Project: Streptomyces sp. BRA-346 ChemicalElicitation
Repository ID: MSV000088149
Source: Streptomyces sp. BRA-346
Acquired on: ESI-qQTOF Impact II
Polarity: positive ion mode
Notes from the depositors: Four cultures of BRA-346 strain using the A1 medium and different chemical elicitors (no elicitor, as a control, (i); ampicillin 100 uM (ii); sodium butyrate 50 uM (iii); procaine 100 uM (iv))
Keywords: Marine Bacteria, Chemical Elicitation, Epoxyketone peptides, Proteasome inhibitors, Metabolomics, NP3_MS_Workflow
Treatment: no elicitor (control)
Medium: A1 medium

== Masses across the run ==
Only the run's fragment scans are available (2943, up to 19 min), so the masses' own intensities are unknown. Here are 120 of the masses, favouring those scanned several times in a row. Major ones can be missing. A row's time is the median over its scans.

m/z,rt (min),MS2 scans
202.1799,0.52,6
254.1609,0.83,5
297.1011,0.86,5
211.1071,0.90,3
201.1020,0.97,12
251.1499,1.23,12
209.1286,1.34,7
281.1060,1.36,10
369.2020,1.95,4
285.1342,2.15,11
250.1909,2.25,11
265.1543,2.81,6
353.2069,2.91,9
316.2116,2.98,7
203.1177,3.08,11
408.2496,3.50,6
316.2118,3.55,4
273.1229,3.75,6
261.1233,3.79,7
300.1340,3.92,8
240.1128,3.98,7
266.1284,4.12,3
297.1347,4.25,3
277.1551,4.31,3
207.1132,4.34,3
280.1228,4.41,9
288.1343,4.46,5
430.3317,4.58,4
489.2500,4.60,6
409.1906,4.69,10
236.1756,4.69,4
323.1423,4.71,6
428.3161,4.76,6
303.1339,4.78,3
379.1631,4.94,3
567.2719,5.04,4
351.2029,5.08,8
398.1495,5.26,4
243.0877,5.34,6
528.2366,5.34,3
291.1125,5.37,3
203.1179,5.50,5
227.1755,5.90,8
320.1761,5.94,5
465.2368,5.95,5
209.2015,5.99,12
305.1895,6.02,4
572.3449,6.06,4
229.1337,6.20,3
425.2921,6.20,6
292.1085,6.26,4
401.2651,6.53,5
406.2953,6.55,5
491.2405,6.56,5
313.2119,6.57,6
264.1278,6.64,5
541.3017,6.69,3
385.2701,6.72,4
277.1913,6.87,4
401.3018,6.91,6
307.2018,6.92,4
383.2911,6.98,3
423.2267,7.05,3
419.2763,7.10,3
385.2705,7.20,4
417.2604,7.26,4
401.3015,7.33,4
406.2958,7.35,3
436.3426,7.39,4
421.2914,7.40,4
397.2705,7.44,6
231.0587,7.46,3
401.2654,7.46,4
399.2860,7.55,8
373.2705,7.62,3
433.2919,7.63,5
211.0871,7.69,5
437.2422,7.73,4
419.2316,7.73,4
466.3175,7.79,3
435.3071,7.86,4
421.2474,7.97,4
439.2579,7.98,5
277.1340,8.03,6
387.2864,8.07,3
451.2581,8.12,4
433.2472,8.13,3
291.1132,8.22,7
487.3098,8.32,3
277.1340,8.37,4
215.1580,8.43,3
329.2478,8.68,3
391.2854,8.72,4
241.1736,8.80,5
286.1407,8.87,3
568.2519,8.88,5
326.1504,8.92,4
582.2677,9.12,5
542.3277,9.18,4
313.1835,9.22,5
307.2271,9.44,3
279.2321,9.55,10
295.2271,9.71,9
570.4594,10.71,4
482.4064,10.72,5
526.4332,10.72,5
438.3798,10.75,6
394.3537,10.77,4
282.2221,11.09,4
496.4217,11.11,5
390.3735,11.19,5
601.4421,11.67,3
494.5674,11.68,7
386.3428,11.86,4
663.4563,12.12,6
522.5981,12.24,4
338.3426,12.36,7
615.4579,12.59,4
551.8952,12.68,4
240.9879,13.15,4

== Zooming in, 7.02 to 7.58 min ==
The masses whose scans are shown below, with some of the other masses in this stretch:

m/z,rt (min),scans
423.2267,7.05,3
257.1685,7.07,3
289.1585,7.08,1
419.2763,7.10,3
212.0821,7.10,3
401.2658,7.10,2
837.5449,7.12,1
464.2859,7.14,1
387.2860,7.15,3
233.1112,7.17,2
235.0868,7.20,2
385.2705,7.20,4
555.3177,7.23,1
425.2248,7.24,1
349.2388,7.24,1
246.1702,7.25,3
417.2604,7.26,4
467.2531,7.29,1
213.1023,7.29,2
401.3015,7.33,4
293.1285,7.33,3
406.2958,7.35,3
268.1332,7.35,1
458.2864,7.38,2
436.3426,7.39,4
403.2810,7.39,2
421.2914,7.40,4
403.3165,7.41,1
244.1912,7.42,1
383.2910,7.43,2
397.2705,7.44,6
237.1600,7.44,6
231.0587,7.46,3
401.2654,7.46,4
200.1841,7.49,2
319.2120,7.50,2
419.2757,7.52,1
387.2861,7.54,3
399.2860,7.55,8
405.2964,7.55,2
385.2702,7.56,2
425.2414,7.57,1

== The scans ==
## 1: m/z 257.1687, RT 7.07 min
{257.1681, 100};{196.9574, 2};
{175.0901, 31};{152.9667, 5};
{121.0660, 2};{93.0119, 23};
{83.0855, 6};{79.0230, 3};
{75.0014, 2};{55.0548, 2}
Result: C13H25N2OS+; most likely C13H24N2OS as [M+H]+. No structure assigned.

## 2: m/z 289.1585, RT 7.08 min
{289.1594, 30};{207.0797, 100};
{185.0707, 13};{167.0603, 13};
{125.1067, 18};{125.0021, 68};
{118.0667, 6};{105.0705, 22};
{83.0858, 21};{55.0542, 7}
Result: Tentative composition C13H25N2O3S+.
Chance of each structure for C13H24N2O3S [M+H]+:
(cyclohexylamino)-cyclohexyliminomethanesulfonic acid, O=S(=O)(O)C(=NC1CCCCC1)NC1CCCCC1: 46%
something else: 54%

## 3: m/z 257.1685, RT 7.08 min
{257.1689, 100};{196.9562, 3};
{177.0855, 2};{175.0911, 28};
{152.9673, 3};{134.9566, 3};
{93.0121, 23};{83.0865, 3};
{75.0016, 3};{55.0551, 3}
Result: C13H25N2OS+; most likely C13H24N2OS as [M+H]+. No structure assigned.

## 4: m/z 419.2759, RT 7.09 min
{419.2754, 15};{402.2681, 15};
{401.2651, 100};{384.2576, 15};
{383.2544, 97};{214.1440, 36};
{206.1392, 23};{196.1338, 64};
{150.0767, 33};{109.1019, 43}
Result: Losses from the precursor: H2O to 401.2651, 2 H2O to 383.2544. Tentative composition C20H39N2O7+.

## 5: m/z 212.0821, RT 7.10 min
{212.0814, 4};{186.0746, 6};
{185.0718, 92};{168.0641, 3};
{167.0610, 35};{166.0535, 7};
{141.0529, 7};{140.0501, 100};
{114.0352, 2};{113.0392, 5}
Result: C12H10N3O+; most likely C12H9N3O as [M+H]+. No structure assigned.
Chance of each structure for C12H9N3O [M+H]+:
9H-Pyrido[3,4-b]indole-1-carboxamide, NC(=O)c1nccc2c1[nH]c1ccccc12: 32%
9H-pyrido[3,4-b]indole-3-carboxamide, NC(=O)c1cc2c(cn1)[nH]c1ccccc12: 11%
1H-indeno[1,2-b]pyrazine-2-carboxamide, NC(=O)c1cnc2c3ccccc3cc-2[nH]1: 5%
something else: 52%

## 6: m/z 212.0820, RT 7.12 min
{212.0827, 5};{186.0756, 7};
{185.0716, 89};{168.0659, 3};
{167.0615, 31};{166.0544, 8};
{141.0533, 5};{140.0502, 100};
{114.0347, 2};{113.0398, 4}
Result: C12H10N3O+; most likely C12H9N3O as [M+H]+. No structure assigned.
Chance of each structure for C12H9N3O [M+H]+:
9H-Pyrido[3,4-b]indole-1-carboxamide, NC(=O)c1nccc2c1[nH]c1ccccc12: 32%
9H-pyrido[3,4-b]indole-3-carboxamide, NC(=O)c1cc2c(cn1)[nH]c1ccccc12: 11%
1H-indeno[1,2-b]pyrazine-2-carboxamide, NC(=O)c1cnc2c3ccccc3cc-2[nH]1: 5%
something else: 52%

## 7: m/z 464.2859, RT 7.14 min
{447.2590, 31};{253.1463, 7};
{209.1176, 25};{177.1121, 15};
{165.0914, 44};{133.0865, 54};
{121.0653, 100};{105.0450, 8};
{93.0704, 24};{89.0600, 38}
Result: Losses from the precursor: NH3 to 447.2590. Tentatively OCCOCCOCCOCCOCCOCCOCCOCCOc1ccccc1 (C22H38O9, [M+NH4]+). Class: Phenol ethers.
Chance of each structure for C22H38O9 [M+NH4]+:
OCCOCCOCCOCCOCCOCCOCCOCCOc1ccccc1: 67%
something else: 33%

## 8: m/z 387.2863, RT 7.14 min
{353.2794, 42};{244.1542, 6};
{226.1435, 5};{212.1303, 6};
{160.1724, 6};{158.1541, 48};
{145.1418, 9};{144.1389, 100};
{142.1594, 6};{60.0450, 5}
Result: C20H39N2O5+; most likely C20H38N2O5 as [M+H]+. No structure assigned. Class: Carboxylic acids and derivatives.

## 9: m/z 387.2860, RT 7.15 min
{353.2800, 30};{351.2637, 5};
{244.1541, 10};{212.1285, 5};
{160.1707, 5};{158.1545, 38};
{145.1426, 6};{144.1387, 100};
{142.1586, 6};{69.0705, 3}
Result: C20H39N2O5+; most likely C20H38N2O5 as [M+H]+. No structure assigned.

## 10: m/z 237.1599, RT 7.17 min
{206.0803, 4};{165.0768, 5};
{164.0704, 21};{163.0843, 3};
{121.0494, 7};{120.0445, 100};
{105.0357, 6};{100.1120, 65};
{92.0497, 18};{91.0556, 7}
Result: [M+H]+ of Procaine (C13H20N2O2); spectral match. CCN(CC)CCOC(=O)c1ccc(N)cc1

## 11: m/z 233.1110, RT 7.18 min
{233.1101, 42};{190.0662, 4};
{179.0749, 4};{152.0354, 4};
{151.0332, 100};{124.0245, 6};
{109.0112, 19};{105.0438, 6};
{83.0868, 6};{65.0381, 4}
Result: Likely N-Cyclohexyl-1,3-benzothiazol-2-amine, c1ccc2sc(NC3CCCCC3)nc2c1 (C13H16N2S, [M+H]+). Class: Benzothiazoles.
Chance of each structure for C13H16N2S [M+H]+:
N-Cyclohexyl-1,3-benzothiazol-2-amine, c1ccc2sc(NC3CCCCC3)nc2c1: 77%
something else: 23%

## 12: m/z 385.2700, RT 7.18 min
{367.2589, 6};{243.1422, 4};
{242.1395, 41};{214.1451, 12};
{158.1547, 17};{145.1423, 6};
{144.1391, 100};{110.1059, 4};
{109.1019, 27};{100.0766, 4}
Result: C20H37N2O5+; most likely C20H36N2O5 as [M+H]+. No structure assigned.

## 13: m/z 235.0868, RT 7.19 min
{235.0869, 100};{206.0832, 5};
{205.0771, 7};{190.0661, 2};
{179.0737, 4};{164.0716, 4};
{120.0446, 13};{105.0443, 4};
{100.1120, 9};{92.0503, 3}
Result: Losses from the precursor: CH2O to 205.0771, CH3NO to 190.0661. Tentative composition C15H11N2O+. This scan alone may not settle the call.

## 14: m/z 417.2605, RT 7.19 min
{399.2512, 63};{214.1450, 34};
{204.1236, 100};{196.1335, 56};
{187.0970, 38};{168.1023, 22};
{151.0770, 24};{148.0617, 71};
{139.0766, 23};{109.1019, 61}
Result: C20H37N2O7+; most likely C20H36N2O7 as [M+H]+. No structure assigned. Class: Carboxylic acids and derivatives.

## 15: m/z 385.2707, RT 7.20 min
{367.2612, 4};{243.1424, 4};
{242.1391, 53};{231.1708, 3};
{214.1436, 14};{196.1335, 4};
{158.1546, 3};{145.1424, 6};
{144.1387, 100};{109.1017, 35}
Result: C20H37N2O5+; most likely C20H36N2O5 as [M+H]+. No structure assigned. Class: Carboxylic acids and derivatives.

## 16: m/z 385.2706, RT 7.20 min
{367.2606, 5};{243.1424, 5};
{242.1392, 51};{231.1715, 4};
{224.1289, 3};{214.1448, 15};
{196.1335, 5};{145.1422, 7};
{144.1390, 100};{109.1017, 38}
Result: C20H37N2O5+; most likely C20H36N2O5 as [M+H]+. No structure assigned. Class: Carboxylic acids and derivatives.

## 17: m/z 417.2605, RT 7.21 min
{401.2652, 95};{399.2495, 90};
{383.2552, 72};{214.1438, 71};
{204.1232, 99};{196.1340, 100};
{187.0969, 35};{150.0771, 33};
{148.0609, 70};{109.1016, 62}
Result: C20H37N2O7+; most likely C20H36N2O7 as [M+H]+. No structure assigned.

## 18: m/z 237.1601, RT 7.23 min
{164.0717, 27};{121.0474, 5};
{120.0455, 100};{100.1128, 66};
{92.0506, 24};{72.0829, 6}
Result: Level 2: Procaine | C13H20N2O2 | [M+H]+ | CCN(CC)CCOC(=O)c1ccc(N)cc1

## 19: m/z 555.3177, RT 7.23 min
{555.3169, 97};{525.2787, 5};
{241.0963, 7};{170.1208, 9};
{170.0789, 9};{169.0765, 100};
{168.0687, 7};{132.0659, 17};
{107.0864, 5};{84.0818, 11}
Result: By mass alone: 132.0659 C5H10NO3+, 107.0864 C8H11+, 84.0818 C5H10N+.

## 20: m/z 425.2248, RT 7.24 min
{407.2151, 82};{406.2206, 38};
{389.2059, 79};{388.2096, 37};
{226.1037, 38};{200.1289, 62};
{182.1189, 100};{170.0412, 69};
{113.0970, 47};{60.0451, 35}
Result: Losses from the precursor: H2O to 407.2151, 2 H2O to 389.2059. Tentative composition C25H30FN2O3+.

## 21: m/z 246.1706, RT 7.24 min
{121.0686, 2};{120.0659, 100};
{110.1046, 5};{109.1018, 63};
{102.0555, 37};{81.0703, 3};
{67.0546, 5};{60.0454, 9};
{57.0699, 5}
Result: Composition C12H24NO4+; not identified further. Class: Carboxylic acids and derivatives.

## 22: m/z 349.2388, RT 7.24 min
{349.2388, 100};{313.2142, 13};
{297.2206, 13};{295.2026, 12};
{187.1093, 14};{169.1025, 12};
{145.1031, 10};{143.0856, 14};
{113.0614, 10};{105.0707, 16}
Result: C21H33O4+; most likely C21H32O4 as [M+H]+. No structure assigned.

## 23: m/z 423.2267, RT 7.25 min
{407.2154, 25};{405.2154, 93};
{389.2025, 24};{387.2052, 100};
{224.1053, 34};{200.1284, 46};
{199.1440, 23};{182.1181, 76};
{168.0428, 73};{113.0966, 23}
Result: Losses from the precursor: 2 H2O to 387.2052. C20H36KN2O5+; most likely C20H36N2O5 as [M+K]+. No structure assigned. Another ion of the same compound would help confirm this.

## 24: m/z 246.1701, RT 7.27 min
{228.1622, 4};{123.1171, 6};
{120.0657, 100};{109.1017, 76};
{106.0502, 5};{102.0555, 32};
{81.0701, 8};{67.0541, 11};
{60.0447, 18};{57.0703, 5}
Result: Composition C12H24NO4+; not identified further. Class: Carboxylic acids and derivatives.

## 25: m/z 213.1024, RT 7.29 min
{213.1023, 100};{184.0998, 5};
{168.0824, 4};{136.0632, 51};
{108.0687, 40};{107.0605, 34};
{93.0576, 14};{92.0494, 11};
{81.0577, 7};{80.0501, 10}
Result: Likely N-(4-anilinophenyl)formamide, O=CNc1ccc(Nc2ccccc2)cc1 (C13H12N2O, [M+H]+).
Chance of each structure for C13H12N2O [M+H]+:
N-(4-anilinophenyl)formamide, O=CNc1ccc(Nc2ccccc2)cc1: 74%
something else: 26%

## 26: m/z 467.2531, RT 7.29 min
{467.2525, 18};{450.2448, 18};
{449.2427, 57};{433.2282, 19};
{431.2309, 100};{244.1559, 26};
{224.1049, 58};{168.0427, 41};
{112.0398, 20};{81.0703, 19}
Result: Losses from the precursor: H2O to 449.2427. By mass alone: 112.0398 C5H6NO2+, 81.0703 C6H9+.

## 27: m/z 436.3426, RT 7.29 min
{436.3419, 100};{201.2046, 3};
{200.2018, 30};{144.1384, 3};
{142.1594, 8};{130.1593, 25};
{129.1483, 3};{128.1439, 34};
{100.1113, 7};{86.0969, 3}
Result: Tentative composition C26H46NO4+.

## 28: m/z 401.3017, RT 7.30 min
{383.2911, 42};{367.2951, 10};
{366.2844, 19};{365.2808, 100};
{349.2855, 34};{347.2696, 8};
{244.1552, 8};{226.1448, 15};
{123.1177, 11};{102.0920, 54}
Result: C21H41N2O5+; most likely C21H40N2O5 as [M+H]+. No structure assigned.

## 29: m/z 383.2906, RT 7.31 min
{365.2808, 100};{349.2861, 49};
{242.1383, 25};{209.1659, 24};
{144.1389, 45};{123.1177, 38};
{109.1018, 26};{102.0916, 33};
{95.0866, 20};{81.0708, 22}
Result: Composition C21H39N2O4+; not identified further.

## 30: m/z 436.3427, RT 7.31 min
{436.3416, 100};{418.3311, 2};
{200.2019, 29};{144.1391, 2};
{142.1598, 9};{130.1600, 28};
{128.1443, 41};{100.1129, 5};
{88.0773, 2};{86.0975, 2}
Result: Tentative composition C26H46NO4+.

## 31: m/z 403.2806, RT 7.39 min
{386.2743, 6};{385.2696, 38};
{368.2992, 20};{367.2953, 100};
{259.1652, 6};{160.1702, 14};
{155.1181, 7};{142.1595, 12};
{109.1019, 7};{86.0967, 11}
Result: Losses from the precursor: H2O to 385.2696. Tentative composition C20H39N2O6+. This scan alone may not settle the call. Much of the strong signal is not assigned to this ion.

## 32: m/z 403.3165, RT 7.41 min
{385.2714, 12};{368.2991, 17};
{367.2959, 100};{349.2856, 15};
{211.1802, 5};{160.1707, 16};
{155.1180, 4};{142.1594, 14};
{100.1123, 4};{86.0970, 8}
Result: Losses from the precursor: 2 H2O to 367.2959, 3 H2O to 349.2856. By mass alone: 160.1707 C9H22NO+, 142.1594 C9H20N+, 86.0970 C5H12N+. Formula candidates: C21H43N2O5+ 0.43.

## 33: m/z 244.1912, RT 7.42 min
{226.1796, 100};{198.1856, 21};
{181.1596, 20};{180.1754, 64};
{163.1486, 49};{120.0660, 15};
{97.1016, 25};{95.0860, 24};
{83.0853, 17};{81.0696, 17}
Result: Losses from the precursor: CH2O2 to 198.1856, CH2O2 + H2O to 180.1754. C13H26NO3+; most likely C13H25NO3 as [M+H]+. No structure assigned. Class: Fatty Acyls.
Chance of each structure for C13H25NO3 [M+H]+:
13-amino-13-oxotridecanoic acid, NC(=O)CCCCCCCCCCCC(=O)O (in silico): 21%
something else: 79%

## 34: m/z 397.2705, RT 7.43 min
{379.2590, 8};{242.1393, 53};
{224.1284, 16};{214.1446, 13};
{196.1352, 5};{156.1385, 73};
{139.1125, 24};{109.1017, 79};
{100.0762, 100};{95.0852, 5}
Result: Composition C21H37N2O5+; not identified further.

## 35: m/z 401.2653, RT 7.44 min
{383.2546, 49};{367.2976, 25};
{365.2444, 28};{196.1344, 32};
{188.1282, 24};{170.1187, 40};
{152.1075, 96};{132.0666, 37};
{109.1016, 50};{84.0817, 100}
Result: C20H37N2O6+; most likely C20H36N2O6 as [M+H]+. No structure assigned. Class: Carboxylic acids and derivatives.
Chance of each structure for C20H36N2O6 [M+H]+:
C=C(C)CC(NC(=O)C(CO)NC(=O)CCCCC(C)C)C(O)C1(CO)CO1 (in silico): 19%
something else: 81%

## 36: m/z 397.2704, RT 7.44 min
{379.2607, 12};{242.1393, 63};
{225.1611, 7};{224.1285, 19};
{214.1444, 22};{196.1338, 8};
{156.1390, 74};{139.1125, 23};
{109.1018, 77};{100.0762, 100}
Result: Composition C21H37N2O5+; not identified further.

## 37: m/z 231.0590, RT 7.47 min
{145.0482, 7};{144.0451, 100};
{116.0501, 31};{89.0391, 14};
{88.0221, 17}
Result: Tentatively 3-(4,5-dihydro-1,3-thiazole-2-carbonyl)-1H-indole, O=C(C1=NCCS1)c1c[nH]c2ccccc12 (C12H10N2OS, [M+H]+). Class: Indoles and derivatives.
Chance of each structure for C12H10N2OS [M+H]+:
3-(4,5-dihydro-1,3-thiazole-2-carbonyl)-1H-indole, O=C(C1=NCCS1)c1c[nH]c2ccccc12: 56%
something else: 44%

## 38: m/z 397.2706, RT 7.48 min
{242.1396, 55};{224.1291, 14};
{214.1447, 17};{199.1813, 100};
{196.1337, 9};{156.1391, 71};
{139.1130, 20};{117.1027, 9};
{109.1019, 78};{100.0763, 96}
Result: Composition C21H37N2O5+; not identified further.

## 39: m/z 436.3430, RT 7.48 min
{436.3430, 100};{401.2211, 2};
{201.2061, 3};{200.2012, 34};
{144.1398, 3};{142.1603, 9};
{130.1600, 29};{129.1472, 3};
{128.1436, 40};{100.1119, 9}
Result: Tentative composition C26H46NO4+.

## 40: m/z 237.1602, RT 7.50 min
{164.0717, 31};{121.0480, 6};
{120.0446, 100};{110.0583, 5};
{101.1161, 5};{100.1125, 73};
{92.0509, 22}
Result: Level 2: Procaine | C13H20N2O2 | [M+H]+ | CCN(CC)CCOC(=O)c1ccc(N)cc1 Isomers are not excluded. (Benzenoids / Benzene and substituted derivatives)

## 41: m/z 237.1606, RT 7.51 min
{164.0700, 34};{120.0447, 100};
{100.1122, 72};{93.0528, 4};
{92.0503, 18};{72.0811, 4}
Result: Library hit: Procaine; C13H20N2O2; [M+H]+; c1cc(C(=O)OCCN(CC)CC)ccc1N.

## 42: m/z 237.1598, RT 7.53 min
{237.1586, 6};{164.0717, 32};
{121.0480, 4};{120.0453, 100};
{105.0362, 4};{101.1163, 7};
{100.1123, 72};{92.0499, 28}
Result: [M+H]+, C13H20N2O2, CCN(CC)CCOC(=O)c1ccc(N)cc1, Procaine [level 2] No standard was run, so an isomer is possible. Belongs to Benzenoids > Benzene and substituted derivatives.

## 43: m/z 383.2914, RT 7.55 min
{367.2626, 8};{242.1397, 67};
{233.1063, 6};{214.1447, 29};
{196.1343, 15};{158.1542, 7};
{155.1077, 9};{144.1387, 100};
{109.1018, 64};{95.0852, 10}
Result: Composition C21H39N2O4+; not identified further. Class: Carboxylic acids and derivatives.

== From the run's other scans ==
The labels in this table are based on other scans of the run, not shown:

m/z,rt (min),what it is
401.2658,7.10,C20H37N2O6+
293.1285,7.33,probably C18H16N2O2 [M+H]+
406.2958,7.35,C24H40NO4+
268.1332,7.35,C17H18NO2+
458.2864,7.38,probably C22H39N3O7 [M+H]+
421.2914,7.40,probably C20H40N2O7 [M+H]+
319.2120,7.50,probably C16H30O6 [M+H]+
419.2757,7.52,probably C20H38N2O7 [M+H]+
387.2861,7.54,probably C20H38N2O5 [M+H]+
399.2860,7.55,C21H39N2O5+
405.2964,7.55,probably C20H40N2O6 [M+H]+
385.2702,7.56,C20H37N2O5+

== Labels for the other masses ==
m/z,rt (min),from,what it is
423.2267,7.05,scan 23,probably C20H36N2O5 [M+K]+
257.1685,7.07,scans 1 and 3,probably C13H24N2OS [M+H]+
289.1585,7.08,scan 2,tentatively C13H25N2O3S+
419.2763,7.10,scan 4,tentatively C20H39N2O7+
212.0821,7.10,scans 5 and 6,probably C12H9N3O [M+H]+
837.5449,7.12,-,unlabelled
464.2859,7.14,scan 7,"tentatively OCCOCCOCCOCCOCCOCCOCCOCCOc1ccccc1, C22H38O9 [M+NH4]+, usually a lab contaminant"
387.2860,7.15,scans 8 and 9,probably C20H38N2O5 [M+H]+
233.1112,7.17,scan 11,"likely N-Cyclohexyl-1,3-benzothiazol-2-amine, C13H16N2S [M+H]+, usually a lab contaminant"
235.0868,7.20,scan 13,tentatively C15H11N2O+
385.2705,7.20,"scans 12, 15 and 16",probably C20H36N2O5 [M+H]+
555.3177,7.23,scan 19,unlabelled
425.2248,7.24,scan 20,tentatively C25H30FN2O3+
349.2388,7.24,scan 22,probably C21H32O4 [M+H]+
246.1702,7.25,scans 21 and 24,C12H24NO4+
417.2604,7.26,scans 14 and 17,probably C20H36N2O7 [M+H]+
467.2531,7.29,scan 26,unlabelled
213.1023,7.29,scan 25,"likely N-(4-anilinophenyl)formamide, C13H12N2O [M+H]+, usually a lab contaminant"
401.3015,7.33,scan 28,probably C21H40N2O5 [M+H]+
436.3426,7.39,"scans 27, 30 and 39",tentatively C26H46NO4+
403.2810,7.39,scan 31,tentatively C20H39N2O6+ (the spectrum may be mixed)
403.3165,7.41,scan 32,unlabelled
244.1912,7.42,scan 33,probably C13H25NO3 [M+H]+
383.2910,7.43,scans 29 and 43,C21H39N2O4+
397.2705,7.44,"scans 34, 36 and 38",C21H37N2O5+
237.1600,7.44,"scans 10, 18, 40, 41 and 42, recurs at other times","putatively Procaine, C13H20N2O2 [M+H]+ (perhaps background, or a peak's tail)"
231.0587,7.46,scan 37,"tentatively 3-(4,5-dihydro-1,3-thiazole-2-carbonyl)-1H-indole, C12H10N2OS [M+H]+"
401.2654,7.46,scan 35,probably C20H36N2O6 [M+H]+
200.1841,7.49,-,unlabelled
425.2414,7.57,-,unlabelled